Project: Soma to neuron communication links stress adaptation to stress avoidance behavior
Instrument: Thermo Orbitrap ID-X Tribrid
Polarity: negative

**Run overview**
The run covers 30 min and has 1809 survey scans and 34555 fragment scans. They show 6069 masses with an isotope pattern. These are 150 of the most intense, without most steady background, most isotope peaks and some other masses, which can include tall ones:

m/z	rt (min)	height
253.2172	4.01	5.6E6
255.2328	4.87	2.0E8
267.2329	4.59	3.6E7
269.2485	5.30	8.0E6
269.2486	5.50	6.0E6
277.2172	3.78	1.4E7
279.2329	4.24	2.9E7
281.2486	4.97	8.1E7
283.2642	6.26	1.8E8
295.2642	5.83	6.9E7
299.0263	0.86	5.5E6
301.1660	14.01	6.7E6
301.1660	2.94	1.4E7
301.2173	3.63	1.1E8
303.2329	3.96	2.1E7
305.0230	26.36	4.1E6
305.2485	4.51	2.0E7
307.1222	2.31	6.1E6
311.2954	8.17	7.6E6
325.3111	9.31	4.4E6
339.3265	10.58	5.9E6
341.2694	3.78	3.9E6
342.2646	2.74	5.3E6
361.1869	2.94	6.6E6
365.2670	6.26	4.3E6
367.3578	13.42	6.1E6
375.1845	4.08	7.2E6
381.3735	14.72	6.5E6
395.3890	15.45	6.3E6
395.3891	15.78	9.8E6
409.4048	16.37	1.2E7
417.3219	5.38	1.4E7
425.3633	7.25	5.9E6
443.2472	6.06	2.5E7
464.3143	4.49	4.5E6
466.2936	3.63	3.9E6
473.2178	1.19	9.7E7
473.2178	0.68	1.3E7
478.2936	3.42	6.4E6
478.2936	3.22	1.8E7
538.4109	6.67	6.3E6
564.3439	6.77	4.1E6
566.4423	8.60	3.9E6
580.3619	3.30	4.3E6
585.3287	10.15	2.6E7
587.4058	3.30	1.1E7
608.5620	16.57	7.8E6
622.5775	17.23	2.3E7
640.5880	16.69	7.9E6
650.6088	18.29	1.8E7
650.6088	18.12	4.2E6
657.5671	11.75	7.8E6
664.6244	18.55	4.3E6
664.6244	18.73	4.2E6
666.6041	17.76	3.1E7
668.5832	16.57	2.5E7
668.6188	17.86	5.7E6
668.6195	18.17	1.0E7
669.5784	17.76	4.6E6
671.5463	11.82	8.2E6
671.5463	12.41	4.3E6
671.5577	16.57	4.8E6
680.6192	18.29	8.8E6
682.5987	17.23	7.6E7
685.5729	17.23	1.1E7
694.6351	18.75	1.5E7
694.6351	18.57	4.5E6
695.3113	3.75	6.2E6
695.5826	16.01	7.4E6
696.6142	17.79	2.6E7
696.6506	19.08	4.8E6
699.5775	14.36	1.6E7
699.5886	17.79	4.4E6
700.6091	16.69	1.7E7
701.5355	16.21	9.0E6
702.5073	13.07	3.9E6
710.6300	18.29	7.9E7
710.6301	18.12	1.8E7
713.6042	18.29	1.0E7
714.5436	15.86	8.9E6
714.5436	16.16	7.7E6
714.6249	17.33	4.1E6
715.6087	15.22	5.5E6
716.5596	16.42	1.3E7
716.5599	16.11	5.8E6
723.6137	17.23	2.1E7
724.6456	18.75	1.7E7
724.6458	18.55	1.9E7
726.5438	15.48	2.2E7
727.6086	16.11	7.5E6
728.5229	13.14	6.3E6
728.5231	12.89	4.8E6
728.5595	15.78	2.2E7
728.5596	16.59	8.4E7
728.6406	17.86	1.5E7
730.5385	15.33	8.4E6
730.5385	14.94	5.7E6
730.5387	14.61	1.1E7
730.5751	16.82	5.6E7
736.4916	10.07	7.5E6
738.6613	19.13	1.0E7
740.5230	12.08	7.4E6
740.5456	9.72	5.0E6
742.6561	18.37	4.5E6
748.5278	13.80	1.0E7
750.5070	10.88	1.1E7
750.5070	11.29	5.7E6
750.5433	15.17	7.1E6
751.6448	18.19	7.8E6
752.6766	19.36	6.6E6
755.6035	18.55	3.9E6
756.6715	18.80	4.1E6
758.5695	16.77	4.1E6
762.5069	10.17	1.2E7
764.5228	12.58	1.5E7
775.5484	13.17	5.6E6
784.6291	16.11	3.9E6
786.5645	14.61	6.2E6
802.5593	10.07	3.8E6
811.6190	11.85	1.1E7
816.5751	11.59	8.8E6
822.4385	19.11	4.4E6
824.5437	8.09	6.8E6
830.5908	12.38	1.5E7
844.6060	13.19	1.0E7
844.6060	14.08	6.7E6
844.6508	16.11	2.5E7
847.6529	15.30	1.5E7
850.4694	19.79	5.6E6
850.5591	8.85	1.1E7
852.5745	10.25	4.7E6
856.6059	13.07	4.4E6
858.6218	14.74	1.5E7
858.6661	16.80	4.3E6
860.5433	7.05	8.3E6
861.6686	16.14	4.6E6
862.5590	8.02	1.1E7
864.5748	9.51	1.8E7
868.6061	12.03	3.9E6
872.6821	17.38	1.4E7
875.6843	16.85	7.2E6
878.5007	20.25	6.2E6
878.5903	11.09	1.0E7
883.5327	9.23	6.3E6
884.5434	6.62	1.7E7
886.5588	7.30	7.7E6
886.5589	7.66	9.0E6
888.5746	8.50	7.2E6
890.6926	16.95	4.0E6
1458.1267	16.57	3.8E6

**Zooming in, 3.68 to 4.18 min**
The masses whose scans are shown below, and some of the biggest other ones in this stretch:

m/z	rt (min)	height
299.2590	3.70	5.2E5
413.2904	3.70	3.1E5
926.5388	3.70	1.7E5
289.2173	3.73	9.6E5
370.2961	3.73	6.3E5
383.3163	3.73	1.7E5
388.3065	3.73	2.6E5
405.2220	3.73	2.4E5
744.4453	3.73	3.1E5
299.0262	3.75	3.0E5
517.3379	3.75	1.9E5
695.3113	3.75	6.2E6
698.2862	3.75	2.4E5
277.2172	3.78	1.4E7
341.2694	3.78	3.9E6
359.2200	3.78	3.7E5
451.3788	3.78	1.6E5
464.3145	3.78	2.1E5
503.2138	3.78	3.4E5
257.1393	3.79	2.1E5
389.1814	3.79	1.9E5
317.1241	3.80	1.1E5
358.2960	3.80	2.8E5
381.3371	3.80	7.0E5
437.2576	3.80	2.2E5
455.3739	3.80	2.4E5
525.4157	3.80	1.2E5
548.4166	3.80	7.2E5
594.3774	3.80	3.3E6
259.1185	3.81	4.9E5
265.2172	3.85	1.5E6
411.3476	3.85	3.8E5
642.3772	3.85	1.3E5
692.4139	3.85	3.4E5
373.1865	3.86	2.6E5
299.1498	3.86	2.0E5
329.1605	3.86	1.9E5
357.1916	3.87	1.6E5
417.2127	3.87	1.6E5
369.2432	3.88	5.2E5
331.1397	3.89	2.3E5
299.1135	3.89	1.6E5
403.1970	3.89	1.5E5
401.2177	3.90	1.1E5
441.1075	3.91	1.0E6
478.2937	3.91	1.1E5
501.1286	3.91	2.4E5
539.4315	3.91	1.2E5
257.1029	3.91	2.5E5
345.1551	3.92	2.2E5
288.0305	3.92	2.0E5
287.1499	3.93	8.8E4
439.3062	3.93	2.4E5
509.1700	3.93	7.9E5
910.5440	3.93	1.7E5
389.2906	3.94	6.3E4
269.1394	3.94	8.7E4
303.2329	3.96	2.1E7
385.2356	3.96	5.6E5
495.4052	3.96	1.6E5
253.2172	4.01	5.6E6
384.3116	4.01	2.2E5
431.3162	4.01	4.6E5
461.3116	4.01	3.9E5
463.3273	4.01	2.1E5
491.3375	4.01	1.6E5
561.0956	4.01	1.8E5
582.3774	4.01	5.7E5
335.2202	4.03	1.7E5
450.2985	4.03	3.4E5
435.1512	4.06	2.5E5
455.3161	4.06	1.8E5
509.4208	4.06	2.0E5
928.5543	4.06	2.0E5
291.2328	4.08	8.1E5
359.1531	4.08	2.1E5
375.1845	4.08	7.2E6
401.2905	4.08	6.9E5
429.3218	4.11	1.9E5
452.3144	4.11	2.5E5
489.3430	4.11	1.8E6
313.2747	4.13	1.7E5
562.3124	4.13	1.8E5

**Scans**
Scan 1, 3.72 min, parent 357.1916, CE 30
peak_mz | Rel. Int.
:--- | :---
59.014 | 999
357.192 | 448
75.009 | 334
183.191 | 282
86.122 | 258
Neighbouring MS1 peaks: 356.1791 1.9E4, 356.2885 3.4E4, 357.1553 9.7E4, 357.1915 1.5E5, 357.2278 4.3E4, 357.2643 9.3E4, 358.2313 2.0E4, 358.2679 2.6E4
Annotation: Ion formula C18H29O7-; adduct and structure open.
Peaks: 59.014 = C2H3O2-; 75.009 = C2H3O3-; 357.192 = C18H29O7- (precursor)

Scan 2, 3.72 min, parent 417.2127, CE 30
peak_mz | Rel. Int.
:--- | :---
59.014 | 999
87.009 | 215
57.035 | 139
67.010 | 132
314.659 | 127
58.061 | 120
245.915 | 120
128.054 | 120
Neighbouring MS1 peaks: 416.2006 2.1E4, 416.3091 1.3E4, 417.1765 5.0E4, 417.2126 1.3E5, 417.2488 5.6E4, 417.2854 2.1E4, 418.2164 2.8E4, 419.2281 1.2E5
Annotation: Ion formula C20H33O9-; adduct and structure open.
Peaks: 57.035 = C3H5O-; 59.014 = C2H3O2-; 87.009 = C3H3O3-

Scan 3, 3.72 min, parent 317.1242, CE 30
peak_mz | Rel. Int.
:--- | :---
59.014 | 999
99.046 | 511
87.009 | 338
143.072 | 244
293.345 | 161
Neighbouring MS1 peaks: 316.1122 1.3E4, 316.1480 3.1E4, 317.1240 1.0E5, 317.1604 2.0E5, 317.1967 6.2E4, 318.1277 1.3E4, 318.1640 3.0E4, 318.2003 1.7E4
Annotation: Ion formula C14H21O8-; adduct and structure open.
Peaks: 59.014 = C2H3O2-; 87.009 = C3H3O3-; 99.046 = C5H7O2-; 143.072 = C7H11O3-

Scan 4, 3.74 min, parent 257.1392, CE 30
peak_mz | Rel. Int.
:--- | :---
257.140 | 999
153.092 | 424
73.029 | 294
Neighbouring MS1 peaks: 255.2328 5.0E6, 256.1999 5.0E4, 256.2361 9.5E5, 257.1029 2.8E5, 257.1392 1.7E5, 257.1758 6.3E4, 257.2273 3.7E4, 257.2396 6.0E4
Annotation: Ion formula C13H21O5-; adduct and structure open.
Peaks: 73.029 = C3H5O2-; 153.092 = C9H13O2-; 257.140 = C13H21O5- (precursor)

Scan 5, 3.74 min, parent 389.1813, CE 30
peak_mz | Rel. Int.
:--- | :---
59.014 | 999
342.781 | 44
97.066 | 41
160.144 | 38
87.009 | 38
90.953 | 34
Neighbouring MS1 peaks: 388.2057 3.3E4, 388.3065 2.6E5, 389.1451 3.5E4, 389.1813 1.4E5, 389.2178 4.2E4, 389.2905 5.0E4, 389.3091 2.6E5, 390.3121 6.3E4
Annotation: Ion formula C18H29O9-; adduct and structure open.
Peaks: 59.014 = C2H3O2-; 97.066 = C6H9O-

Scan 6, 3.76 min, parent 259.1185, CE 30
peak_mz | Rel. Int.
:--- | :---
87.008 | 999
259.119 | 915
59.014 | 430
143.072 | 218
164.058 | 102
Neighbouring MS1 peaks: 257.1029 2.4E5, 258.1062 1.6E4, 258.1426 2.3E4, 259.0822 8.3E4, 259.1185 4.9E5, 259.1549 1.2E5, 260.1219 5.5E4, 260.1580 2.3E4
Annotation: Ion formula C12H19O6-; adduct and structure open.
Peaks: 59.014 = C2H3O2-; 87.008 = C3H3O3-; 143.072 = C7H11O3-; 259.119 = C12H19O6- (precursor)

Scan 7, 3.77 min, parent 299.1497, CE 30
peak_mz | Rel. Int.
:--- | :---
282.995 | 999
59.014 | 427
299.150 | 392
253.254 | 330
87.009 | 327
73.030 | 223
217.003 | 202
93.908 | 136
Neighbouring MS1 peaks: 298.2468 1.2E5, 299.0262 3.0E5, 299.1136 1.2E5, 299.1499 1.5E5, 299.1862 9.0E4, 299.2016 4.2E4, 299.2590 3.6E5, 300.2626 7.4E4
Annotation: Ion formula C15H23O6-; adduct and structure open. Another ion of the same compound would help confirm this. The spectrum may be mixed.

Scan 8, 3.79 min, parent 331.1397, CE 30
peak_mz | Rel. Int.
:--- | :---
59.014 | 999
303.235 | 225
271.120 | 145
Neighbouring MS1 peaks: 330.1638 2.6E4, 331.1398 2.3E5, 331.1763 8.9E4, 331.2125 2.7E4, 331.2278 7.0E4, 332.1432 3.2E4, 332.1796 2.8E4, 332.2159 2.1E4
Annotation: Ion formula C15H23O8-; adduct and structure open.
Peaks: 59.014 = C2H3O2-

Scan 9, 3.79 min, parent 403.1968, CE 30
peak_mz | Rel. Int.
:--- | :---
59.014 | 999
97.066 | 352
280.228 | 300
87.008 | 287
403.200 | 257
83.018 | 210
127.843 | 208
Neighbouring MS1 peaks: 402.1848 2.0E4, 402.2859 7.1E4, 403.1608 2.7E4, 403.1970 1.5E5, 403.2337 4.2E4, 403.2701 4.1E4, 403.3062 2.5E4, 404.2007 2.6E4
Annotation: Ion formula C19H31O9-; adduct and structure open.
Peaks: 59.014 = C2H3O2-; 87.008 = C3H3O3-; 97.066 = C6H9O-; 403.200 = C19H31O9- (precursor)

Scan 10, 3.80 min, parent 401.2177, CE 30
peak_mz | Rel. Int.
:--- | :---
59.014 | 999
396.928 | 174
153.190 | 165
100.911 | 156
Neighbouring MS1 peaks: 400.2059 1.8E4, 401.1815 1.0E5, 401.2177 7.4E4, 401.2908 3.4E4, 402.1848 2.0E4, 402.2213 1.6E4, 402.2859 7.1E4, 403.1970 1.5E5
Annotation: Ion formula C20H33O8-; adduct and structure open.
Peaks: 59.014 = C2H3O2-

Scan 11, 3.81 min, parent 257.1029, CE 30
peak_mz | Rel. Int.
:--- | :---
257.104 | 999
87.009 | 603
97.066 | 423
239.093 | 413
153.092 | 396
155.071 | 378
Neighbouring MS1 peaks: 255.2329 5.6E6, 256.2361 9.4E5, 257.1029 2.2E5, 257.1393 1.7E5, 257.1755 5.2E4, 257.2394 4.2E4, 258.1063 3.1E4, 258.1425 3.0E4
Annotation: Ion formula C12H17O6-; adduct and structure open.
Peaks: 87.009 = C3H3O3-; 97.066 = C6H9O-; 153.092 = C9H13O2-; 155.071 = C8H11O3-; 239.093 = C12H15O5-; 257.104 = C12H17O6- (precursor)

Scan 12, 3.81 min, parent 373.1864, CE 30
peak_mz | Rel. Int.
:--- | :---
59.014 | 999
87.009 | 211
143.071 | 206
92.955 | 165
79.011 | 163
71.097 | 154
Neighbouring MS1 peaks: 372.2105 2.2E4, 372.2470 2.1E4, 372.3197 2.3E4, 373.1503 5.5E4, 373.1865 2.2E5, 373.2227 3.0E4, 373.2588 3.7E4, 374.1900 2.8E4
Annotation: Ion formula C18H29O8-; adduct and structure open.
Peaks: 59.014 = C2H3O2-; 87.009 = C3H3O3-; 143.071 = C7H11O3-

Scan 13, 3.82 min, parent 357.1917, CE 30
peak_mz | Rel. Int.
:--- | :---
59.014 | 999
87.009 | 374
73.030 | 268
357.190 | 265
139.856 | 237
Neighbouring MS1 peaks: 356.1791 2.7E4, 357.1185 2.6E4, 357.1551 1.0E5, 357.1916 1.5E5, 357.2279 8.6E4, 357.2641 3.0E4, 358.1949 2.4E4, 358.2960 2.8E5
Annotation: Ion formula C18H29O7-; adduct and structure open.
Peaks: 59.014 = C2H3O2-; 73.030 = C3H5O2-; 87.009 = C3H3O3-; 357.190 = C18H29O7- (precursor)

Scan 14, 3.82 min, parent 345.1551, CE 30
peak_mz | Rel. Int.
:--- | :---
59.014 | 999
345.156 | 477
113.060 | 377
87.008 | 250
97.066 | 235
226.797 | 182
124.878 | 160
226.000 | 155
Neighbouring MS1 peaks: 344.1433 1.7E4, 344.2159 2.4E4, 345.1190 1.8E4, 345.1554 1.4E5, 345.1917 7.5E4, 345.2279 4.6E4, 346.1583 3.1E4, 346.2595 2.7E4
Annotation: Ion formula C16H25O8-; adduct and structure open.
Peaks: 59.014 = C2H3O2-; 87.008 = C3H3O3-; 97.066 = C6H9O-; 113.060 = C6H9O2-; 345.156 = C16H25O8- (precursor)

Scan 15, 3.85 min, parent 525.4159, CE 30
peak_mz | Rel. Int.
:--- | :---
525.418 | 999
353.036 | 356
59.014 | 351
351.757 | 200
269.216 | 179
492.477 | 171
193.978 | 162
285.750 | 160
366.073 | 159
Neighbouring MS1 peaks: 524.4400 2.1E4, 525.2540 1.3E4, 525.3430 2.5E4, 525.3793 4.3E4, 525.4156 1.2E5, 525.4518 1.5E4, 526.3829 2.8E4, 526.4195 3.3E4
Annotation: Best ion formula, uncertain: C31H57O6-. This scan alone may not settle the call. Much of the strong signal is not assigned to this ion.

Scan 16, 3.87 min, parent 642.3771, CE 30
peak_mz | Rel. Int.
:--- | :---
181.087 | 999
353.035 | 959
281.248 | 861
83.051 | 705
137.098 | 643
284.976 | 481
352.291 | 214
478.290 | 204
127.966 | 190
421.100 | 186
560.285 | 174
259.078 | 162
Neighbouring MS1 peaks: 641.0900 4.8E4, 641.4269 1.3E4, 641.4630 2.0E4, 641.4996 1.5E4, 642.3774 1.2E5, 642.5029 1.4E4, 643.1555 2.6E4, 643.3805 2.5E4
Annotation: Not annotated.

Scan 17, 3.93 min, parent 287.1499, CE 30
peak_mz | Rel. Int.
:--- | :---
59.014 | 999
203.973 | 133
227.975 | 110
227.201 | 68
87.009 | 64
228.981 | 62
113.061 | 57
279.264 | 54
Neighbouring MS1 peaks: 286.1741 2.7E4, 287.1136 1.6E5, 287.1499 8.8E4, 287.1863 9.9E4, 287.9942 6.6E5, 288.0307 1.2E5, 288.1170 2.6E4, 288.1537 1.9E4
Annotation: Best ion formula, uncertain: C14H23O6-. The spectrum may be mixed.
Peaks: 59.014 = C2H3O2-; 87.009 = C3H3O3-; 113.061 = C6H9O2-

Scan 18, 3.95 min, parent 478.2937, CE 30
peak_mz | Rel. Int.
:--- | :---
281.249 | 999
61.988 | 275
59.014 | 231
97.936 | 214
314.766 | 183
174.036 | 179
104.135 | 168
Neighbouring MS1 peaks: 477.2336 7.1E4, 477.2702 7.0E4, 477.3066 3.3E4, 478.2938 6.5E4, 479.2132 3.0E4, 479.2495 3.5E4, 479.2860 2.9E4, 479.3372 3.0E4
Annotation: Best ion formula, uncertain: C23H45NO7P-. Likely class: Glycerophospholipids.
Peaks: 59.014 = C2H3O2-; 281.249 = C18H33O2-

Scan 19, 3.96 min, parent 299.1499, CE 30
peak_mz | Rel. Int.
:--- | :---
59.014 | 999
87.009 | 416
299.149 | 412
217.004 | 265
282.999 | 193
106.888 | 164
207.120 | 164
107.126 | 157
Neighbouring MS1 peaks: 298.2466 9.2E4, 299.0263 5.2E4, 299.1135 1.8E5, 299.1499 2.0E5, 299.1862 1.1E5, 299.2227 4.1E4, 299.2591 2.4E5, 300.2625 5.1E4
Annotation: Best ion formula, uncertain: C15H23O6-. Another ion of the same compound would help confirm this. The spectrum may be mixed.
Peaks: 59.014 = C2H3O2-; 87.009 = C3H3O3-; 299.149 = C15H23O6- (precursor)

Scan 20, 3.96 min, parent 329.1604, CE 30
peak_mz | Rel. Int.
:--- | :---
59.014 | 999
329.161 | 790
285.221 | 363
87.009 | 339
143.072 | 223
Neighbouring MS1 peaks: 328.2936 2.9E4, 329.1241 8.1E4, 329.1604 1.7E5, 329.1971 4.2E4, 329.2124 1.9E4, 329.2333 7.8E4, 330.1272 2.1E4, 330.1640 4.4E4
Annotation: Best ion formula, uncertain: C16H25O7-. This scan alone may not settle the call. The spectrum may be mixed.
Peaks: 59.014 = C2H3O2-; 87.009 = C3H3O3-; 143.072 = C7H11O3-; 329.161 = C16H25O7- (precursor)

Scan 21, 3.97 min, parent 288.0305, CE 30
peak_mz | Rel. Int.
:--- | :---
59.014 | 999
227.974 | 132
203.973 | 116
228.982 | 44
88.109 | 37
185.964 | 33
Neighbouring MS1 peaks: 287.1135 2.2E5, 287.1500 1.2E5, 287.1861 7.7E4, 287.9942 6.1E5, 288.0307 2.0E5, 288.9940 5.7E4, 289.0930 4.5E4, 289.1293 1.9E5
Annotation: Ranked ion formulas (unconfirmed): C11H12Cl2N3O2-, score 0.33. The spectrum may be mixed.

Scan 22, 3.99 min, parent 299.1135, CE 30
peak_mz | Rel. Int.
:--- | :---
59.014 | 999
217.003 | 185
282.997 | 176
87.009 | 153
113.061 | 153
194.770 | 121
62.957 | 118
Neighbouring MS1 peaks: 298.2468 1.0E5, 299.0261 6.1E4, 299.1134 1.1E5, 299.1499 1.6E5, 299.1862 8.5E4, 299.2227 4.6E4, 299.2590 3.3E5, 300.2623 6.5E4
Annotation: Best ion formula, uncertain: C14H19O7-. This scan alone may not settle the call. The spectrum may be mixed.
Peaks: 59.014 = C2H3O2-; 87.009 = C3H3O3-; 113.061 = C6H9O2-

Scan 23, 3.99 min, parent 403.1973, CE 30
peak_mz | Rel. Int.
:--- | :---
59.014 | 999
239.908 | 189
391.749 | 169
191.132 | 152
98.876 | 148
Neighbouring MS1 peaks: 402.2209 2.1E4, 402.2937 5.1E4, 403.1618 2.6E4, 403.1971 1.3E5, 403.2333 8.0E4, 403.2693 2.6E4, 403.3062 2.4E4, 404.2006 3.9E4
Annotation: Ion formula C19H31O9-; adduct and structure open. This scan alone may not settle the call. The spectrum may be mixed.
Peaks: 59.014 = C2H3O2-

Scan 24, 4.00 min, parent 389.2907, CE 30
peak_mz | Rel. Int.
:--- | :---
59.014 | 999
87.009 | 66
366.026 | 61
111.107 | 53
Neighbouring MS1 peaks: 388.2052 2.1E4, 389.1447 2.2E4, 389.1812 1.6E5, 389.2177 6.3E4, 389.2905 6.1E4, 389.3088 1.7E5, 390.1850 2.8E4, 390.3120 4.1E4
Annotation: Best ion formula, uncertain: C21H41O6-. The spectrum may be mixed.
Peaks: 59.014 = C2H3O2-; 87.009 = C3H3O3-

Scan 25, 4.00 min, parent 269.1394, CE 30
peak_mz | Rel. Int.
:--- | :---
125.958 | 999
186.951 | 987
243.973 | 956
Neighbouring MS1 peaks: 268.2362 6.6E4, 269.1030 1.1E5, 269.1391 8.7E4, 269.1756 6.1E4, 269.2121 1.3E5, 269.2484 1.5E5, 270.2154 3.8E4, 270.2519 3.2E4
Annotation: Ion formula C14H21O5-; adduct and structure open. This scan alone may not settle the call. The spectrum may be mixed.

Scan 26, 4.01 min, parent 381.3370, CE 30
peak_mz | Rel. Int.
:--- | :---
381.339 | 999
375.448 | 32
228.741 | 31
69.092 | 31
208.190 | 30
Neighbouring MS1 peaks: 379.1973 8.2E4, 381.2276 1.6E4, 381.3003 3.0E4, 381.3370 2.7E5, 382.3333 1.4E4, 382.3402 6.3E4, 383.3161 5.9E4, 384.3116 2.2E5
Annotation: Best ion formula, uncertain: C24H45O3-. This scan alone may not settle the call.

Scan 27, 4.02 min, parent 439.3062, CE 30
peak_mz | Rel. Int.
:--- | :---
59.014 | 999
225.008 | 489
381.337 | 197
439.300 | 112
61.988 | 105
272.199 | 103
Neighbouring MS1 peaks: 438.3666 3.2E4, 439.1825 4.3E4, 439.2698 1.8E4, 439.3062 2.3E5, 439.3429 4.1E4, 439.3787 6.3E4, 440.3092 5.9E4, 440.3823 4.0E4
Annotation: Best ion formula, uncertain: C25H43O6-. This scan alone may not settle the call.
Peaks: 59.014 = C2H3O2-

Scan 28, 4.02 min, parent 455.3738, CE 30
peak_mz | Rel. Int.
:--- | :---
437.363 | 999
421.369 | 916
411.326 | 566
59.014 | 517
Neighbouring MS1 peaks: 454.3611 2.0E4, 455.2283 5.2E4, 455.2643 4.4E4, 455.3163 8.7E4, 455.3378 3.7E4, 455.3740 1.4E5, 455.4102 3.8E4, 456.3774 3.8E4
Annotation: Best ion formula, uncertain: C27H51O5-. The spectrum may be mixed.
Peaks: 59.014 = C2H3O2-; 437.363 = C27H49O4-

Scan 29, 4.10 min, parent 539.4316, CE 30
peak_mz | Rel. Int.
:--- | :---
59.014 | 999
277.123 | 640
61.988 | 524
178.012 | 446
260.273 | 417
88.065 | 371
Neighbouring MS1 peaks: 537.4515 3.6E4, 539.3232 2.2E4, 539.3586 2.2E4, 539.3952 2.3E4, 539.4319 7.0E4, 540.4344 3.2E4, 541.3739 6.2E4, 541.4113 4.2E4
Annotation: Best ion formula, uncertain: C32H59O6-. This scan alone may not settle the call.

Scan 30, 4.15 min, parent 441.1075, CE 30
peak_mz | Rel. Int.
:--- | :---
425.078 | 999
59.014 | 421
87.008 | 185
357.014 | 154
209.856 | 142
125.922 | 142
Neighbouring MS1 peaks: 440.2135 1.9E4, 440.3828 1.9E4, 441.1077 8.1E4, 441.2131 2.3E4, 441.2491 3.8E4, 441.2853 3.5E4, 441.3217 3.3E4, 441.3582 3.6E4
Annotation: Ranked ion formulas (unconfirmed): C17H21N4O8S-, score 0.11. The spectrum may be mixed.

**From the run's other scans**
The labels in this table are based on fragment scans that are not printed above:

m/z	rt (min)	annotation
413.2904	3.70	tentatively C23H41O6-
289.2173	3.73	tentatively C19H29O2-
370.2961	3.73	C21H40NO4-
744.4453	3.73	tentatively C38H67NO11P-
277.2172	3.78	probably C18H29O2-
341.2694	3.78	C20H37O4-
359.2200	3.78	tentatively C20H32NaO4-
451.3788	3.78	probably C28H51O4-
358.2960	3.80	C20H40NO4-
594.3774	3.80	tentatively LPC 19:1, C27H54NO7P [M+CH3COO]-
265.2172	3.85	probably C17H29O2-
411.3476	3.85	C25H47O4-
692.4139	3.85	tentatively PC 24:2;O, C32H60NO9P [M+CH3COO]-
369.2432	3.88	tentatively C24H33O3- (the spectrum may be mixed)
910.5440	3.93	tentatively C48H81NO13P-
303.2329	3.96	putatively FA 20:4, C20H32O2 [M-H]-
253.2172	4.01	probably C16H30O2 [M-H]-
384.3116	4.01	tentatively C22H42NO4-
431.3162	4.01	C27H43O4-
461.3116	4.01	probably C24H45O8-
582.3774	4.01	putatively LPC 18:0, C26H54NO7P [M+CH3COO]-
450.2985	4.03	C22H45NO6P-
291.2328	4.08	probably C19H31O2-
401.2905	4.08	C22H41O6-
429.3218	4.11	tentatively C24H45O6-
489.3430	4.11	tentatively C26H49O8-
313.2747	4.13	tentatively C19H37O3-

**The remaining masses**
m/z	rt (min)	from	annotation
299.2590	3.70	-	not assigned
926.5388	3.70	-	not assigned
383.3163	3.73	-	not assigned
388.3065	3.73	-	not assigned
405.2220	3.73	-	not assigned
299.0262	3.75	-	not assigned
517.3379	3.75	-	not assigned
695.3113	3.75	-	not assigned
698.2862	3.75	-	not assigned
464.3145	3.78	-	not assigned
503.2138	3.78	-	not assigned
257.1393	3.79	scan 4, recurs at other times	C13H21O5- (perhaps background, or a peak's tail)
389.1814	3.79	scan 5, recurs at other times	C18H29O9- (perhaps background, or a peak's tail)
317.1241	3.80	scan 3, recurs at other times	C14H21O8- (perhaps background, or a peak's tail)
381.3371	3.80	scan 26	tentatively C24H45O3-
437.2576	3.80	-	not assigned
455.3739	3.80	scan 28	tentatively C27H51O5- (the spectrum may be mixed)
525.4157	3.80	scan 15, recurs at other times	tentatively C31H57O6- (the spectrum may be mixed) (perhaps background, or a peak's tail)
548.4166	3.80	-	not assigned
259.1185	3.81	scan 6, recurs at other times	C12H19O6- (perhaps background, or a peak's tail)
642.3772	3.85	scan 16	not assigned
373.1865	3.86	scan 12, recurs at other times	C18H29O8- (perhaps background, or a peak's tail)
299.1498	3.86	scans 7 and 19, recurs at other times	probably C15H23O6- (the spectrum may be mixed) (perhaps background, or a peak's tail)
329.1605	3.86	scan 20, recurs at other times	tentatively C16H25O7- (the spectrum may be mixed) (perhaps background, or a peak's tail)
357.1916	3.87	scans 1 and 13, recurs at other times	C18H29O7- (perhaps background, or a peak's tail)
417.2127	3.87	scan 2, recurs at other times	C20H33O9- (perhaps background, or a peak's tail)
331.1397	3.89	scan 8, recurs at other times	C15H23O8- (perhaps background, or a peak's tail)
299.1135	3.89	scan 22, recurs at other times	tentatively C14H19O7- (the spectrum may be mixed) (perhaps background, or a peak's tail)
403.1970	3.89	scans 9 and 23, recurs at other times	C19H31O9- (perhaps background, or a peak's tail)
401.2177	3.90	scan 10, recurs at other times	C20H33O8- (perhaps background, or a peak's tail)
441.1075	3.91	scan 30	not assigned
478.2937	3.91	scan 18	tentatively C23H45NO7P-
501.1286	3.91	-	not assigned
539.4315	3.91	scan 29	tentatively C32H59O6-
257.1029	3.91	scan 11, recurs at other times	C12H17O6- (perhaps background, or a peak's tail)
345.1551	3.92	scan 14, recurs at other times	C16H25O8- (perhaps background, or a peak's tail)
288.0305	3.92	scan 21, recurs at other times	not assigned (perhaps background, or a peak's tail)
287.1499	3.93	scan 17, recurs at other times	tentatively C14H23O6- (the spectrum may be mixed) (perhaps background, or a peak's tail)
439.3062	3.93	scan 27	tentatively C25H43O6-
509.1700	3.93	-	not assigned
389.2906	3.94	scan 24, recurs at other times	tentatively C21H41O6- (the spectrum may be mixed) (perhaps background, or a peak's tail)
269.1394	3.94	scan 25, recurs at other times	probably C14H21O5- (the spectrum may be mixed) (perhaps background, or a peak's tail)
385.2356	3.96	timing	probably [M-H+CH3COONa]- of the molecule that gives 303.2329 (putatively FA 20:4)
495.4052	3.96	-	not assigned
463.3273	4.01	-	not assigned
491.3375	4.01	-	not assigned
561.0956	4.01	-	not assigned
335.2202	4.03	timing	probably [M-H+CH3COONa]- of the molecule that gives 253.2172 (C16H30O2)
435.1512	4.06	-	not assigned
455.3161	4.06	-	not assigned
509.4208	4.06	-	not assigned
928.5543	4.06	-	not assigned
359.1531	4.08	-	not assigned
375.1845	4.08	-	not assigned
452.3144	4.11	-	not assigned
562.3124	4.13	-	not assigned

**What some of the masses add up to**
- At 3.96 min, 2 masses probably come from one molecule, putatively FA 20:4 (C20H32O2): 303.2329 [M-H]- and 385.2356 [M-H+CH3COONa]-.
- At 4.01 min, 2 masses probably come from one molecule, C16H30O2: 253.2172 [M-H]- and 335.2202 [M-H+CH3COONa]-.